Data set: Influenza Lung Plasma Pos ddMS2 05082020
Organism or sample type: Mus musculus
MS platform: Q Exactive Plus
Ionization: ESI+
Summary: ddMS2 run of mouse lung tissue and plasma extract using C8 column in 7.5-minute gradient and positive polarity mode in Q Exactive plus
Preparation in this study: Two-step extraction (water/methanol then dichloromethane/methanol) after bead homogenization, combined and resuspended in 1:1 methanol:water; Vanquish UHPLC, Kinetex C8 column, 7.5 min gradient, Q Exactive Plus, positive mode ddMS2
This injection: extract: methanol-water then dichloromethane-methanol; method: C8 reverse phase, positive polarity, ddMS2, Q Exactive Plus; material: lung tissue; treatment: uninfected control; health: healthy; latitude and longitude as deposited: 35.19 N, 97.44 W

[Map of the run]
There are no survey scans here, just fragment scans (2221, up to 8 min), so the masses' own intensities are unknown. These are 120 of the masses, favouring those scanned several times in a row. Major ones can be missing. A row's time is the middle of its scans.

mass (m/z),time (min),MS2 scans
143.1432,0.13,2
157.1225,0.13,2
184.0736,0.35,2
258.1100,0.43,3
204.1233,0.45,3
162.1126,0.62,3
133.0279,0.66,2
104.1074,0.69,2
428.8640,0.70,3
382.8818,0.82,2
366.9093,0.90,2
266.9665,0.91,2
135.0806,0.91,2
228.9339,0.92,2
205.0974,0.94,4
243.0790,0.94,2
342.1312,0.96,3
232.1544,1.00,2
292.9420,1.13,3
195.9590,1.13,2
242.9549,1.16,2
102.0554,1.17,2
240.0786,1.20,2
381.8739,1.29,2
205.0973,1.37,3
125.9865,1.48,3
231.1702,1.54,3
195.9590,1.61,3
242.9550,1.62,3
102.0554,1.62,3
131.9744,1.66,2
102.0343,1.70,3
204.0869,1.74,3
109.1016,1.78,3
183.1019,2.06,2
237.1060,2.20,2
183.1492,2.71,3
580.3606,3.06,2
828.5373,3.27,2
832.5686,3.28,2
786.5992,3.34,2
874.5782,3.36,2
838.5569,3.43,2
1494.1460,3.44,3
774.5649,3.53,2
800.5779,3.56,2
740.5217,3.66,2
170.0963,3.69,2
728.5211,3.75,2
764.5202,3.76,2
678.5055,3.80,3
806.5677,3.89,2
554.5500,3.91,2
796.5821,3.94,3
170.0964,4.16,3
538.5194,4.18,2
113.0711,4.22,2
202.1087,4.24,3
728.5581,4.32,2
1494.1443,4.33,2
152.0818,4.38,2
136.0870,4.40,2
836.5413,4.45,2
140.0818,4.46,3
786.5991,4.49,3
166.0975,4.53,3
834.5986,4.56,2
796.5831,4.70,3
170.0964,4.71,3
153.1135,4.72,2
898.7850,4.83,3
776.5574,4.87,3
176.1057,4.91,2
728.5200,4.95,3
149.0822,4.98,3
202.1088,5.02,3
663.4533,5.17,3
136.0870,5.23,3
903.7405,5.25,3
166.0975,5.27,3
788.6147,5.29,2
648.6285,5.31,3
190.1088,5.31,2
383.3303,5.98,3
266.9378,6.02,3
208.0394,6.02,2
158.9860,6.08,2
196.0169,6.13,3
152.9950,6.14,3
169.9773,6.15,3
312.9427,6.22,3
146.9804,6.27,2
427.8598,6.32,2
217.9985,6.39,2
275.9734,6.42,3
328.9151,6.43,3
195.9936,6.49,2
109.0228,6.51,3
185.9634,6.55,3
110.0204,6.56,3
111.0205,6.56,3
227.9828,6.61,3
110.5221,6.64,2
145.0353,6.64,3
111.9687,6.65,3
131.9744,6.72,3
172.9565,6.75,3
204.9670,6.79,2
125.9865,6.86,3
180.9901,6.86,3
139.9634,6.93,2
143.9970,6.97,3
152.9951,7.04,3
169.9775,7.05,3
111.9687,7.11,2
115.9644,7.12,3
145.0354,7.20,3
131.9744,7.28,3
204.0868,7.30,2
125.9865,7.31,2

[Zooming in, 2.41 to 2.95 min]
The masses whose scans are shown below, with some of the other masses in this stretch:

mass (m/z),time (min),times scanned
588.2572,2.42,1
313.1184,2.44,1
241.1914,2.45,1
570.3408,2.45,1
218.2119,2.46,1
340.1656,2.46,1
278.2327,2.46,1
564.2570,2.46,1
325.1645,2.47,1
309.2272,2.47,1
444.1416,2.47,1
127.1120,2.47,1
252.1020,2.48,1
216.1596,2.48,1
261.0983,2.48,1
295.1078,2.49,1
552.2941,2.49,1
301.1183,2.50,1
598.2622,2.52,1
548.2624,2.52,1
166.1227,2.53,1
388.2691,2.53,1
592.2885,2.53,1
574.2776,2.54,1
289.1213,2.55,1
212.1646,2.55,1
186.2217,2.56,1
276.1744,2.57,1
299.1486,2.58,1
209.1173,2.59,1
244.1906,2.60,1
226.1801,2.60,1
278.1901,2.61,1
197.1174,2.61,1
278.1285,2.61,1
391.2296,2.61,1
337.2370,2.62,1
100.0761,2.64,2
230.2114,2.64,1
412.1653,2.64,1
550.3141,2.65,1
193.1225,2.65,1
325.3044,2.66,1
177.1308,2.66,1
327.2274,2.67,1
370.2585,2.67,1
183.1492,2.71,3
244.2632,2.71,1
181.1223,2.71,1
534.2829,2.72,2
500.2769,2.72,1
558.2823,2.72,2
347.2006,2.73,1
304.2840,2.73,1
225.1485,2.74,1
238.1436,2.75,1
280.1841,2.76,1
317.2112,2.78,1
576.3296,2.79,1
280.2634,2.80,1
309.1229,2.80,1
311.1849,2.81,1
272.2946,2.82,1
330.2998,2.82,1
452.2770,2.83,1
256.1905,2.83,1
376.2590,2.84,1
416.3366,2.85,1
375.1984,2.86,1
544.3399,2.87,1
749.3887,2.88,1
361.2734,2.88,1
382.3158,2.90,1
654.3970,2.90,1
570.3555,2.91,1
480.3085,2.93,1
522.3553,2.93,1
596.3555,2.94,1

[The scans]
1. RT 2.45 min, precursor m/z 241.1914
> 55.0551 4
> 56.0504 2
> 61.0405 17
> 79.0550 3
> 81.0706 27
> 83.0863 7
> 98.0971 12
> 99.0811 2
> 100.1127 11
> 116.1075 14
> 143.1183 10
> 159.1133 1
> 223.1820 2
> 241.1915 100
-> Tentatively 1-cyclohexyl-3-(4-hydroxycyclohexyl)urea, O=C(NC1CCCCC1)NC1CCC(O)CC1 (C13H24N2O2, [M+H]+).
Possible structures for C13H24N2O2 [M+H]+ (probability): 1-cyclohexyl-3-(4-hydroxycyclohexyl)urea, O=C(NC1CCCCC1)NC1CCC(O)CC1 (64%); not listed (36%)
Assigned peaks: 241.1915 precursor; 223.1820 C13H23N2O+ loss of H2O; 159.1133 C7H15N2O2+ loss of C6H10; 143.1183 C7H15N2O+ loss of C6H10O; 116.1075 C6H14NO+; 100.1127 C6H14N+; 99.0811 C6H11O+; 98.0971 C6H12N+; 83.0863 C6H11+; 81.0706 C6H9+; 79.0550 C6H7+; 56.0504 C3H6N+; 55.0551 C4H7+

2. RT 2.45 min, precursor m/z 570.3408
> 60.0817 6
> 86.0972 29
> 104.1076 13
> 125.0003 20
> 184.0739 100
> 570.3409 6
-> Tentatively the lipid LPC 18:1;O3 (C26H52NO10P, [M+H]+). This scan alone may not settle the call.
Assigned peaks: 570.3409 precursor; 184.0739 C5H15NO4P+; 125.0003 C2H6O4P+; 104.1076 C5H14NO+; 86.0972 C5H12N+; 60.0817 C3H10N+

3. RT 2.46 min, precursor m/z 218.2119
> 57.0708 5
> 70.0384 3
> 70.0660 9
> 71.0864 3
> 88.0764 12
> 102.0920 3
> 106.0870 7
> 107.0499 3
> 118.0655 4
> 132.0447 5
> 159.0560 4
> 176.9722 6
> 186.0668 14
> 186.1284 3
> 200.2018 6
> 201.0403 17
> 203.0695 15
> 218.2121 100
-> Composition C12H28NO2+; not identified further.

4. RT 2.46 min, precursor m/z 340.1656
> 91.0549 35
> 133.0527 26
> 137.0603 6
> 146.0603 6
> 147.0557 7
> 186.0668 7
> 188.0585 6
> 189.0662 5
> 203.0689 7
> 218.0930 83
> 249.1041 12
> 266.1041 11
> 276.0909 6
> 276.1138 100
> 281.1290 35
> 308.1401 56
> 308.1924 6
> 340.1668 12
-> Tentative composition C19H22N3O3+.
Assigned peaks: 340.1668 precursor; 308.1401 C18H18N3O2+ loss of CH4O; 281.1290 C17H17N2O2+ loss of C2H5NO; 276.1138 C17H14N3O+; 249.1041 C16H13N2O+ loss of C3H9NO2; 218.0930 C11H12N3O2+; 189.0662 C10H9N2O2+; 186.0668 C10H8N3O+; 147.0557 C8H7N2O+; 146.0603 C9H8NO+; 137.0603 C8H9O2+; 133.0527 C8H7NO+•; 91.0549 C7H7+

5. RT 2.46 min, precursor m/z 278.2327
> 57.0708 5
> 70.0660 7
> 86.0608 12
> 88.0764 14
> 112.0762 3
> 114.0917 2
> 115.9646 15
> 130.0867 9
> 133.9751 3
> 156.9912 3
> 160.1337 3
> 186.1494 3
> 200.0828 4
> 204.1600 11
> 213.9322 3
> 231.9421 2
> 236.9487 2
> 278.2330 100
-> Likely formula C14H31NO4 ([M+H]+, ion C14H32NO4+).
Possible structures for C14H31NO4 [M+H]+ (probability): 1-butoxy-3-[(3-butoxy-2-hydroxypropyl)amino]propan-2-ol, CCCCOCC(O)CNCC(O)COCCCC (35%); CCCCOCC(O)CNCC(O)COCC(C)C (in silico) (4%); not listed (61%)
Assigned peaks: 278.2330 precursor; 204.1600 C10H22NO3+ loss of C4H10O; 160.1337 C8H18NO2+; 130.0867 C6H12NO2+; 114.0917 C6H12NO+; 112.0762 C6H10NO+; 88.0764 C4H10NO+; 86.0608 C4H8NO+; 70.0660 C4H8N+; 57.0708 C4H9+

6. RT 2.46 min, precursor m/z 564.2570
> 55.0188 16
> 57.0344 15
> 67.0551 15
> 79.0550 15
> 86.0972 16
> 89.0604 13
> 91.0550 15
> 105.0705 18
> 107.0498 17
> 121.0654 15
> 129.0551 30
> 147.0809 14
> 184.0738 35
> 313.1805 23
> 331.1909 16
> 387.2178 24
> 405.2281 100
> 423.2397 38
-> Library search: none. Candidate ion formulas, none certain: C25H43NO11P+, score 0.60. Under C25H43NO11P+: assigned product ions: 423.2397 C23H35O7+, 313.1805 C13H30O6P+, 184.0738 C5H15NO4P+, 147.0809 C10H11O+, 129.0551 C6H9O3+, 121.0654 C8H9O+, 107.0498 C7H7O+, 105.0705 C8H9+, 91.0550 C7H7+, 89.0604 C4H9O2+, 86.0972 C5H12N+, 79.0550 C6H7+, 67.0551 C5H7+, 57.0344 C3H5O+, 55.0188 C3H3O+. Precursor loses C2H8NO4P to 423.2397.

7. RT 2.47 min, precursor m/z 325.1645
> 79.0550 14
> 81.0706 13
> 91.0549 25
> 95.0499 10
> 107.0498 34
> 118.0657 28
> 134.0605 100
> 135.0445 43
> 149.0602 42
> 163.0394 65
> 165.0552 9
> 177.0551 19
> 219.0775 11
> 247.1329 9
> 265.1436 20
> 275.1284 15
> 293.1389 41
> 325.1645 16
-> Tentative composition C17H25O6+.
Assigned peaks: 325.1645 precursor; 293.1389 C16H21O5+ loss of CH4O; 275.1284 C16H19O4+; 177.0551 C10H9O3+; 165.0552 C9H9O3+; 163.0394 C9H7O3+; 149.0602 C9H9O2+; 135.0445 C8H7O2+; 107.0498 C7H7O+; 95.0499 C6H7O+; 91.0549 C7H7+; 81.0706 C6H9+; 79.0550 C6H7+

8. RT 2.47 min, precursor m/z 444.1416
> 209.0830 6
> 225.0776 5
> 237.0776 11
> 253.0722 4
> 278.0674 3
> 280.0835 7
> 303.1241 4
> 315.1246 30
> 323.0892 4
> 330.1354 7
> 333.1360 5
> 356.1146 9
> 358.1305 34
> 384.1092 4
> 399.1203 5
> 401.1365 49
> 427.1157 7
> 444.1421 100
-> Reads as metal adduct ion.

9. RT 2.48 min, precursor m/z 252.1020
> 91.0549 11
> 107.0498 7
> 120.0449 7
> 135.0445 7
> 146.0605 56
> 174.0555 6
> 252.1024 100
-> Composition C16H14NO2+; not identified further.
Assigned peaks: 252.1024 precursor; 174.0555 C10H8NO2+ loss of C6H6; 146.0605 C9H8NO+; 135.0445 C8H7O2+; 120.0449 C7H6NO+; 107.0498 C7H7O+; 91.0549 C7H7+

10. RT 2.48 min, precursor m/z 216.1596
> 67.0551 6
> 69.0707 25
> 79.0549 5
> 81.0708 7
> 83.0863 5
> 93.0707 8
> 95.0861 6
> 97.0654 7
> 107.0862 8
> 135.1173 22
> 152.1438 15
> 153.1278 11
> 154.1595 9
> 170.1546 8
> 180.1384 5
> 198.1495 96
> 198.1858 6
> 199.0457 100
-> Likely formula C11H21NO3 ([M+H]+, ion C11H22NO3+).
Assigned peaks: 198.1495 C11H20NO2+ loss of H2O; 180.1384 C11H18NO+ loss of 2 H2O; 170.1546 C10H20NO+ loss of CH2O2; 154.1595 C10H20N+ loss of CH2O3; 153.1278 C10H17O+ loss of CH5NO2; 152.1438 C10H18N+ loss of CH2O2 + H2O; 135.1173 C10H15+; 107.0862 C8H11+; 97.0654 C6H9O+; 95.0861 C7H11+; 93.0707 C7H9+; 83.0863 C6H11+; 81.0708 C6H9+; 79.0549 C6H7+; 69.0707 C5H9+; 67.0551 C5H7+

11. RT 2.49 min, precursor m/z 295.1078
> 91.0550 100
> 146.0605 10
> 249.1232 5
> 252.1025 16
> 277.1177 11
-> Tentative composition C17H15N2O3+. This ion alone may not settle the call.
Assigned peaks: 252.1025 C16H14NO2+ loss of HNCO; 146.0605 C9H8NO+; 91.0550 C7H7+

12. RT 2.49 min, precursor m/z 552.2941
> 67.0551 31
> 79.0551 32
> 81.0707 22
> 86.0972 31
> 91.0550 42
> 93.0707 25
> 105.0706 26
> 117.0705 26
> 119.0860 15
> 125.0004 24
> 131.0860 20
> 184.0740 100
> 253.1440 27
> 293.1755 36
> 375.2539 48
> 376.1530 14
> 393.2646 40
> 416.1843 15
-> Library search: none. Candidate ion formulas, none certain: C32H42NO7+, score 0.27; C25H47NO10P+, score 0.16. Small ions: 131.0860 C10H11+, 119.0860 C9H11+, 117.0705 C9H9+, 105.0706 C8H9+, 93.0707 C7H9+, 91.0550 C7H7+, 86.0972 C5H12N+, 81.0707 C6H9+, 79.0551 C6H7+, 67.0551 C5H7+.

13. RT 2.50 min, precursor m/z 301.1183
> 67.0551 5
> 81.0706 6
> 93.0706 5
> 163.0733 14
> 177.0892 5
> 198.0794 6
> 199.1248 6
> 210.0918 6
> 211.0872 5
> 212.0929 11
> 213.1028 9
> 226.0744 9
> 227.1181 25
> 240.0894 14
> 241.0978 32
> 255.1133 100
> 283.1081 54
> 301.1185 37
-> Likely formula C16H16N2O4 ([M+H]+, ion C16H17N2O4+).
Assigned peaks: 301.1185 precursor; 255.1133 C15H15N2O2+ loss of CH2O2; 241.0978 C14H13N2O2+ loss of C2H4O2; 213.1028 C13H13N2O+ loss of C3H4O3; 212.0929 C10H14NO4+ loss of C6H3N; 211.0872 C13H11N2O+ loss of C3H6O3; 210.0918 C14H12NO+ loss of C2H5NO3; 199.1248 C13H15N2+; 93.0706 C7H9+; 81.0706 C6H9+; 67.0551 C5H7+

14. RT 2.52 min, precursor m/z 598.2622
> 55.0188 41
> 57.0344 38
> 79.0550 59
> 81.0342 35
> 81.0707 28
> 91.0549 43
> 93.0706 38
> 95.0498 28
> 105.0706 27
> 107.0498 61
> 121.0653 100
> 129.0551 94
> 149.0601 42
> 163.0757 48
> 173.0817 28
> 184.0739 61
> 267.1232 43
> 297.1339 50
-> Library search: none. Candidate ion formulas, none certain: C30H41NNaO10+, score 0.24. Small ions: 129.0551 C6H9O3+, 121.0653 C8H9O+, 107.0498 C7H7O+, 105.0706 C8H9+, 95.0498 C6H7O+, 93.0706 C7H9+, 91.0549 C7H7+, 81.0707 C6H9+, 81.0342 C5H5O+, 79.0550 C6H7+, 57.0344 C3H5O+, 55.0188 C3H3O+.

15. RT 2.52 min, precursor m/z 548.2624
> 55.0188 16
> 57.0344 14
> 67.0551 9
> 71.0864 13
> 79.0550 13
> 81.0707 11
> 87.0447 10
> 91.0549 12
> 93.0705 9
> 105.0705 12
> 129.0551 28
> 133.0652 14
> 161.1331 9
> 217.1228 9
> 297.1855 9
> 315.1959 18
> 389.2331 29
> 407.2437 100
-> Tentative composition C25H43NO10P+.
Assigned peaks: 407.2437 C23H35O6+; 217.1228 C14H17O2+; 161.1331 C12H17+; 133.0652 C9H9O+; 129.0551 C6H9O3+; 105.0705 C8H9+; 93.0705 C7H9+; 91.0549 C7H7+; 87.0447 C4H7O2+; 81.0707 C6H9+; 79.0550 C6H7+; 71.0864 C5H11+; 67.0551 C5H7+; 57.0344 C3H5O+; 55.0188 C3H3O+

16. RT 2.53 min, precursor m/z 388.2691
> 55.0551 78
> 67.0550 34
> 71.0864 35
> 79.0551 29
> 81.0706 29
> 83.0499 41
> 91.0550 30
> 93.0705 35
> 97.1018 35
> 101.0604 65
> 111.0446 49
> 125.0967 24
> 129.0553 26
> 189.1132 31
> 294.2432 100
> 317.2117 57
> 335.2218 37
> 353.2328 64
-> Composition C20H38NO6+; not identified further.
Assigned peaks: 353.2328 C20H33O5+ loss of H2O + NH3; 317.2117 C20H29O3+; 294.2432 C18H32NO2+ loss of C2H6O4; 189.1132 C9H17O4+; 129.0553 C6H9O3+; 125.0967 C8H13O+; 111.0446 C6H7O2+; 101.0604 C5H9O2+; 97.1018 C7H13+; 93.0705 C7H9+; 91.0550 C7H7+; 83.0499 C5H7O+; 81.0706 C6H9+; 79.0551 C6H7+; 71.0864 C5H11+; 67.0550 C5H7+; 55.0551 C4H7+

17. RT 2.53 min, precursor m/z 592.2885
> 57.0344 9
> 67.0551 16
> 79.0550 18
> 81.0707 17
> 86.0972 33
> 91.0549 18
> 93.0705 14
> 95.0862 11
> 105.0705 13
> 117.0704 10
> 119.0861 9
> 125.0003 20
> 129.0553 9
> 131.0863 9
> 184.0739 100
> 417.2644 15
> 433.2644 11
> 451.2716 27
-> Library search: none. Candidate ion formulas, none certain: C27H47NO11P+, score 0.52; C32H43NNaO8+, score 0.25. Top candidate: [M+H]+ of C27H46NO11P. Under C27H47NO11P+: assigned ions: 451.2716 C25H39O7+, 184.0739 C5H15NO4P+, 131.0863 C10H11+, 129.0553 C6H9O3+, 125.0003 C2H6O4P+, 119.0861 C9H11+, 117.0704 C9H9+, 105.0705 C8H9+, 95.0862 C7H11+, 93.0705 C7H9+, 91.0549 C7H7+, 86.0972 C5H12N+, 81.0707 C6H9+, 79.0550 C6H7+, 67.0551 C5H7+, 57.0344 C3H5O+. Precursor loses C2H8NO4P to 451.2716.

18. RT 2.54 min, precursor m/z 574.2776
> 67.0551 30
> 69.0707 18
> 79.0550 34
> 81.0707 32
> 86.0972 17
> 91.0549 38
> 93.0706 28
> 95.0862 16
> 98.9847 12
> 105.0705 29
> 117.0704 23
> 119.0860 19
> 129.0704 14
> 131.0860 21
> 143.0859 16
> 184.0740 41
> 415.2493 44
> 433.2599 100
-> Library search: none. Candidate ion formulas, none certain: C27H45NO10P+, score 0.33. Precursor loses C2H8NO4P to 433.2599. Small ions: 143.0859 C11H11+, 131.0860 C10H11+, 129.0704 C10H9+, 119.0860 C9H11+, 117.0704 C9H9+, 105.0705 C8H9+, 95.0862 C7H11+, 93.0706 C7H9+, 91.0549 C7H7+, 86.0972 C5H12N+, 81.0707 C6H9+, 79.0550 C6H7+, 69.0707 C5H9+, 67.0551 C5H7+.

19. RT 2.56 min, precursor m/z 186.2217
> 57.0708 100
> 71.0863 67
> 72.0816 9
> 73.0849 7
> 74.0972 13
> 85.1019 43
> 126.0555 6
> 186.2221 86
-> Composition C12H28N+; not identified further.
Assigned peaks: 186.2221 precursor; 85.1019 C6H13+; 74.0972 C4H12N+; 72.0816 C4H10N+; 71.0863 C5H11+; 57.0708 C4H9+

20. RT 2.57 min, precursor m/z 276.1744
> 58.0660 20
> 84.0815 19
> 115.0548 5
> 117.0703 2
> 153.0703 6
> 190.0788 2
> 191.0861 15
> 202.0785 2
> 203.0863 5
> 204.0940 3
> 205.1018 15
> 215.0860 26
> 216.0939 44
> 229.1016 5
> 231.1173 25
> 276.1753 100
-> Putatively cyclobenzaprine (C20H21N, [M+H]+): CN(C)CCC=C1c2ccccc2C=Cc2ccccc21.
Assigned peaks: 276.1753 precursor; 231.1173 C18H15+ loss of C2H7N; 216.0939 C17H12+•; 205.1018 C16H13+ loss of C4H9N; 203.0863 C16H11+ loss of C4H11N; 191.0861 C15H11+ loss of C5H11N; 153.0703 C12H9+; 117.0703 C9H9+; 115.0548 C9H7+; 84.0815 C5H10N+; 58.0660 C3H8N+ dimethyliminium

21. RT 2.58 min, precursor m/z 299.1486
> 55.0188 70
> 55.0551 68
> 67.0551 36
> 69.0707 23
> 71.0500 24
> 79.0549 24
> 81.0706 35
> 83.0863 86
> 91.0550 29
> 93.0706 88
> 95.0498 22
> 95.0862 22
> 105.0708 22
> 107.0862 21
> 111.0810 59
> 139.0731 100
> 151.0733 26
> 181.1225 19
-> Composition C15H23O6+; not identified further.
Assigned peaks: 181.1225 C11H17O2+; 111.0810 C7H11O+; 107.0862 C8H11+; 105.0708 C8H9+; 95.0862 C7H11+; 95.0498 C6H7O+; 93.0706 C7H9+; 91.0550 C7H7+; 83.0863 C6H11+; 81.0706 C6H9+; 79.0549 C6H7+; 71.0500 C4H7O+; 69.0707 C5H9+; 67.0551 C5H7+; 55.0551 C4H7+; 55.0188 C3H3O+

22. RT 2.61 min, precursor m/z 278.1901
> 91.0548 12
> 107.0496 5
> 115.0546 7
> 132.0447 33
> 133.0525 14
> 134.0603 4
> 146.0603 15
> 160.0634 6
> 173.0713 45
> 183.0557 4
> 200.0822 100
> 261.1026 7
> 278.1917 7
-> Composition C20H24N+; not identified further. This scan alone may not settle the call.

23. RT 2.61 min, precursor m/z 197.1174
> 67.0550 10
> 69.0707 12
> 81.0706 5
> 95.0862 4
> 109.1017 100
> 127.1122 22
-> Composition C11H17O3+; not identified further. This scan alone may not settle the call.
Assigned peaks: 127.1122 C8H15O+ loss of C3H2O2; 109.1017 C8H13+ loss of C3H4O3; 95.0862 C7H11+; 81.0706 C6H9+; 69.0707 C5H9+; 67.0550 C5H7+

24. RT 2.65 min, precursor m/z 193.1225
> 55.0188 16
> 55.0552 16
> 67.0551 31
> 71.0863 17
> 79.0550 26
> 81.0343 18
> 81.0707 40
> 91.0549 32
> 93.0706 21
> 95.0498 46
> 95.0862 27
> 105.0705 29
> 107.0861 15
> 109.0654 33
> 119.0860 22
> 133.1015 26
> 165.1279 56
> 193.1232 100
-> Composition C12H17O2+; not identified further.
Assigned peaks: 193.1232 precursor; 165.1279 C11H17O+ loss of CO; 133.1015 C10H13+ loss of C2H4O2; 119.0860 C9H11+ loss of C3H6O2; 109.0654 C7H9O+ loss of C5H8O; 107.0861 C8H11+ loss of C4H6O2; 105.0705 C8H9+ loss of C4H8O2; 95.0862 C7H11+ loss of C5H6O2; 95.0498 C6H7O+ loss of C6H10O; 93.0706 C7H9+; 91.0549 C7H7+; 81.0707 C6H9+; 81.0343 C5H5O+; 79.0550 C6H7+; 71.0863 C5H11+; 67.0551 C5H7+; 55.0552 C4H7+; 55.0188 C3H3O+

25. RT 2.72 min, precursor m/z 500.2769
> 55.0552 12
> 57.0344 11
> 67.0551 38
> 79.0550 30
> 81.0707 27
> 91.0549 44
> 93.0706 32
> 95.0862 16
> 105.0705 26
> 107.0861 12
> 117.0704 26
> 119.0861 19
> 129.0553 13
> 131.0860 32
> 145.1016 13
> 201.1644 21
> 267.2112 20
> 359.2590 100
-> [M+H]+ of LPE 20:5, C25H42NO7P (rule-based lipid annotation). Double-bond position and branching are not determined.
Assigned peaks: 359.2590 C23H35O3+; 267.2112 C20H27+; 201.1644 C15H21+; 145.1016 C11H13+; 131.0860 C10H11+; 129.0553 C6H9O3+; 119.0861 C9H11+; 117.0704 C9H9+; 107.0861 C8H11+; 105.0705 C8H9+; 95.0862 C7H11+; 93.0706 C7H9+; 91.0549 C7H7+; 81.0707 C6H9+; 79.0550 C6H7+; 67.0551 C5H7+; 57.0344 C3H5O+; 55.0552 C4H7+

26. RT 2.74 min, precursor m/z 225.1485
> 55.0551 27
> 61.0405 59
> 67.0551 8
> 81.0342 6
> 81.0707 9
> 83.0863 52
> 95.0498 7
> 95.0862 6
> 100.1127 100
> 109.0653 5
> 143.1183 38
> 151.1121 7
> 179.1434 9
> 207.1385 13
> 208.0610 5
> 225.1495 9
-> Tentative composition C13H21O3+. This spectrum alone may not be enough to confirm it.

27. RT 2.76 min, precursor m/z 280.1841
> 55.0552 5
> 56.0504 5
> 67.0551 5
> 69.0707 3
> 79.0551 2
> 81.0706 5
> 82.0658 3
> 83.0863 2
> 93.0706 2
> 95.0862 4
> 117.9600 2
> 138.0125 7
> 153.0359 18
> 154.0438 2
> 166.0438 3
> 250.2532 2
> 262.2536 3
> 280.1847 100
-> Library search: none. Candidate ion formulas, none certain: C15H26N3S+, score 0.45. Small ions: 95.0862 C7H11+, 93.0706 C7H9+, 83.0863 C6H11+, 82.0658 C5H8N+, 81.0706 C6H9+, 79.0551 C6H7+, 69.0707 C5H9+, 67.0551 C5H7+, 56.0504 C3H6N+, 55.0552 C4H7+.

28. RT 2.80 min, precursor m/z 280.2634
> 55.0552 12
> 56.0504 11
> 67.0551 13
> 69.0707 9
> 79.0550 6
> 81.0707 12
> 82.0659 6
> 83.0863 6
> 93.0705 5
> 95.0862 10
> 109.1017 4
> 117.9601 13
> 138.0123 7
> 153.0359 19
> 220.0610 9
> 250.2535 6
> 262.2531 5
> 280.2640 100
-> Composition C18H34NO+; not identified further.
Assigned peaks: 280.2640 precursor; 250.2535 C17H32N+ loss of CH2O; 109.1017 C8H13+; 95.0862 C7H11+; 93.0705 C7H9+; 83.0863 C6H11+; 82.0659 C5H8N+; 81.0707 C6H9+; 79.0550 C6H7+; 69.0707 C5H9+; 67.0551 C5H7+; 56.0504 C3H6N+; 55.0552 C4H7+

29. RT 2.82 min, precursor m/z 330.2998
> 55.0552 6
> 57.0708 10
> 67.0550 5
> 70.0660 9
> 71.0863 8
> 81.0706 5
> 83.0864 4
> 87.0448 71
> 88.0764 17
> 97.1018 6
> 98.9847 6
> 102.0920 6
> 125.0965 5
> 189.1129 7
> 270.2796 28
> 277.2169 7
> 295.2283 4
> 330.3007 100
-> Composition C19H40NO3+; not identified further.
Assigned peaks: 330.3007 precursor; 270.2796 C17H36NO+ loss of C2H4O2; 125.0965 C8H13O+; 102.0920 C5H12NO+; 97.1018 C7H13+; 88.0764 C4H10NO+; 87.0448 C4H7O2+; 83.0864 C6H11+; 81.0706 C6H9+; 71.0863 C5H11+; 70.0660 C4H8N+; 67.0550 C5H7+; 57.0708 C4H9+; 55.0552 C4H7+

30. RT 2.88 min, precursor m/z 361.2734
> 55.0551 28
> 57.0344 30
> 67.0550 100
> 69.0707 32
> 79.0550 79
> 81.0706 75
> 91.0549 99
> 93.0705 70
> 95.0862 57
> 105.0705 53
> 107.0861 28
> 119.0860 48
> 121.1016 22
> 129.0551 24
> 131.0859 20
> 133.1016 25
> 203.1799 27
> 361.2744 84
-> Composition C23H37O3+; not identified further.
Assigned peaks: 361.2744 precursor; 203.1799 C15H23+; 133.1016 C10H13+; 131.0859 C10H11+; 129.0551 C6H9O3+; 121.1016 C9H13+; 119.0860 C9H11+; 107.0861 C8H11+; 105.0705 C8H9+; 95.0862 C7H11+; 93.0705 C7H9+; 91.0549 C7H7+; 81.0706 C6H9+; 79.0550 C6H7+; 69.0707 C5H9+; 67.0550 C5H7+; 57.0344 C3H5O+; 55.0551 C4H7+

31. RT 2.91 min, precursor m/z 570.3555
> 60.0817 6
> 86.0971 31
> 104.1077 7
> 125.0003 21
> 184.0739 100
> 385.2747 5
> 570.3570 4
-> lysophosphatidylcholine; LPC 22:5; C30H52NO7P; [M+H]+. The chain is known only by its carbons and double bonds.
Assigned peaks: 570.3570 precursor; 184.0739 C5H15NO4P+; 125.0003 C2H6O4P+; 104.1077 C5H14NO+; 86.0971 C5H12N+; 60.0817 C3H10N+

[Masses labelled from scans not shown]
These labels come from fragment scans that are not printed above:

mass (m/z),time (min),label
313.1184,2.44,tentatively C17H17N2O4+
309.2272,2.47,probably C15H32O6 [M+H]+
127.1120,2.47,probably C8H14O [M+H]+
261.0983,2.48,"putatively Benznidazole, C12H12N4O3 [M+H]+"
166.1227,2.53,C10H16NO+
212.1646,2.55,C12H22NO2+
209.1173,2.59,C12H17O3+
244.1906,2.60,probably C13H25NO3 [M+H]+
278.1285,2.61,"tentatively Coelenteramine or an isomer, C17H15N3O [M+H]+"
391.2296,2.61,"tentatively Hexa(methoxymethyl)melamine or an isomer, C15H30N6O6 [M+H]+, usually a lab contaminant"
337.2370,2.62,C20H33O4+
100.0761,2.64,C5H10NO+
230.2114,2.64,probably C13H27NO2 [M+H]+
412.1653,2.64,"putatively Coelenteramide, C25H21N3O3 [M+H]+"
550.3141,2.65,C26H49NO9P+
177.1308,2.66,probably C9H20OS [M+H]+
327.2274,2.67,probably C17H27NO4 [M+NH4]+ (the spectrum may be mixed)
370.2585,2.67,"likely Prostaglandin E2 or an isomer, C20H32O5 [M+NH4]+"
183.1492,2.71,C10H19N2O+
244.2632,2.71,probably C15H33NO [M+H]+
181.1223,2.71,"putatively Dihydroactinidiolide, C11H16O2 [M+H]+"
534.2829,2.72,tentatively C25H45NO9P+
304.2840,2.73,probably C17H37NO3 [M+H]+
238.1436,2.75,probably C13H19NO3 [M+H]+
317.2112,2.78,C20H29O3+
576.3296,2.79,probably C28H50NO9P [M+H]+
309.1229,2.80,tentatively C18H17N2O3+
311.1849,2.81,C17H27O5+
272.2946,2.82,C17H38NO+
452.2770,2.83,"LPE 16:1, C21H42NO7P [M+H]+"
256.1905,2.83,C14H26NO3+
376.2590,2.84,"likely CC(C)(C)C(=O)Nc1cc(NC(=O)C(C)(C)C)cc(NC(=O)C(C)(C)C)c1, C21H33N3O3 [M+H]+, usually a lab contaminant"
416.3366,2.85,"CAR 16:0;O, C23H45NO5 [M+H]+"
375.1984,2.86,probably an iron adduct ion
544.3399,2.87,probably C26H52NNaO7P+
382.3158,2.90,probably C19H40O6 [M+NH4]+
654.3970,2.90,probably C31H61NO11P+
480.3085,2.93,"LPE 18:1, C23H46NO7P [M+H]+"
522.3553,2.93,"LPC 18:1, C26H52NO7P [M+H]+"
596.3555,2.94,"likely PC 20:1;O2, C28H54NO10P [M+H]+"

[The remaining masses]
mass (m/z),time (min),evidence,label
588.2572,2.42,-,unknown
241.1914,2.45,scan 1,"tentatively 1-cyclohexyl-3-(4-hydroxycyclohexyl)urea, C13H24N2O2 [M+H]+"
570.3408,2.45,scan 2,"tentatively LPC 18:1;O3, C26H52NO10P [M+H]+"
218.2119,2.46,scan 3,probably C12H28NO2+
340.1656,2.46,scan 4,tentatively C19H22N3O3+
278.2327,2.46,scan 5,probably C14H31NO4 [M+H]+
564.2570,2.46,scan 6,unknown
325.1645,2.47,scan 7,tentatively C17H25O6+
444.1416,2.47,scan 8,probably a metal adduct ion
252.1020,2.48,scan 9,C16H14NO2+
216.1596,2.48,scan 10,probably C11H21NO3 [M+H]+
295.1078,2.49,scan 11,tentatively C17H15N2O3+
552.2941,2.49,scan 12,unknown
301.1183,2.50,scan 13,probably C16H16N2O4 [M+H]+
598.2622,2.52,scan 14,unknown
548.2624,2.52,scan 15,tentatively C25H43NO10P+
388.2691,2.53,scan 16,C20H38NO6+
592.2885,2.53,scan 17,unknown
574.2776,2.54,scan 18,unknown
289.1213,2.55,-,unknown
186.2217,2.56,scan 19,C12H28N+
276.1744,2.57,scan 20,"putatively cyclobenzaprine, C20H21N [M+H]+"
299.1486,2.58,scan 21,C15H23O6+
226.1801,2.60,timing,probably [M+H-H2O]+ of the molecule that gives 244.1906 (C13H25NO3)
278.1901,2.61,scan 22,probably C20H24N+
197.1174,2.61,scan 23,probably C11H17O3+
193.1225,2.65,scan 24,C12H17O2+
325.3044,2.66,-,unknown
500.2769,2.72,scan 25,"LPE 20:5, C25H42NO7P [M+H]+"
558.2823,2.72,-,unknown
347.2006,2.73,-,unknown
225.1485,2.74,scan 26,tentatively C13H21O3+
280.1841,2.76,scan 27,unknown
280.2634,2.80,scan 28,C18H34NO+
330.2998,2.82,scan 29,C19H40NO3+
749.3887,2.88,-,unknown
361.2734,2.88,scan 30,C23H37O3+
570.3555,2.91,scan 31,"LPC 22:5, C30H52NO7P [M+H]+"

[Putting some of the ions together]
- At 2.60 min, 2 masses probably come from one molecule, C13H25NO3: 244.1906 [M+H]+ and 226.1801 [M+H-H2O]+.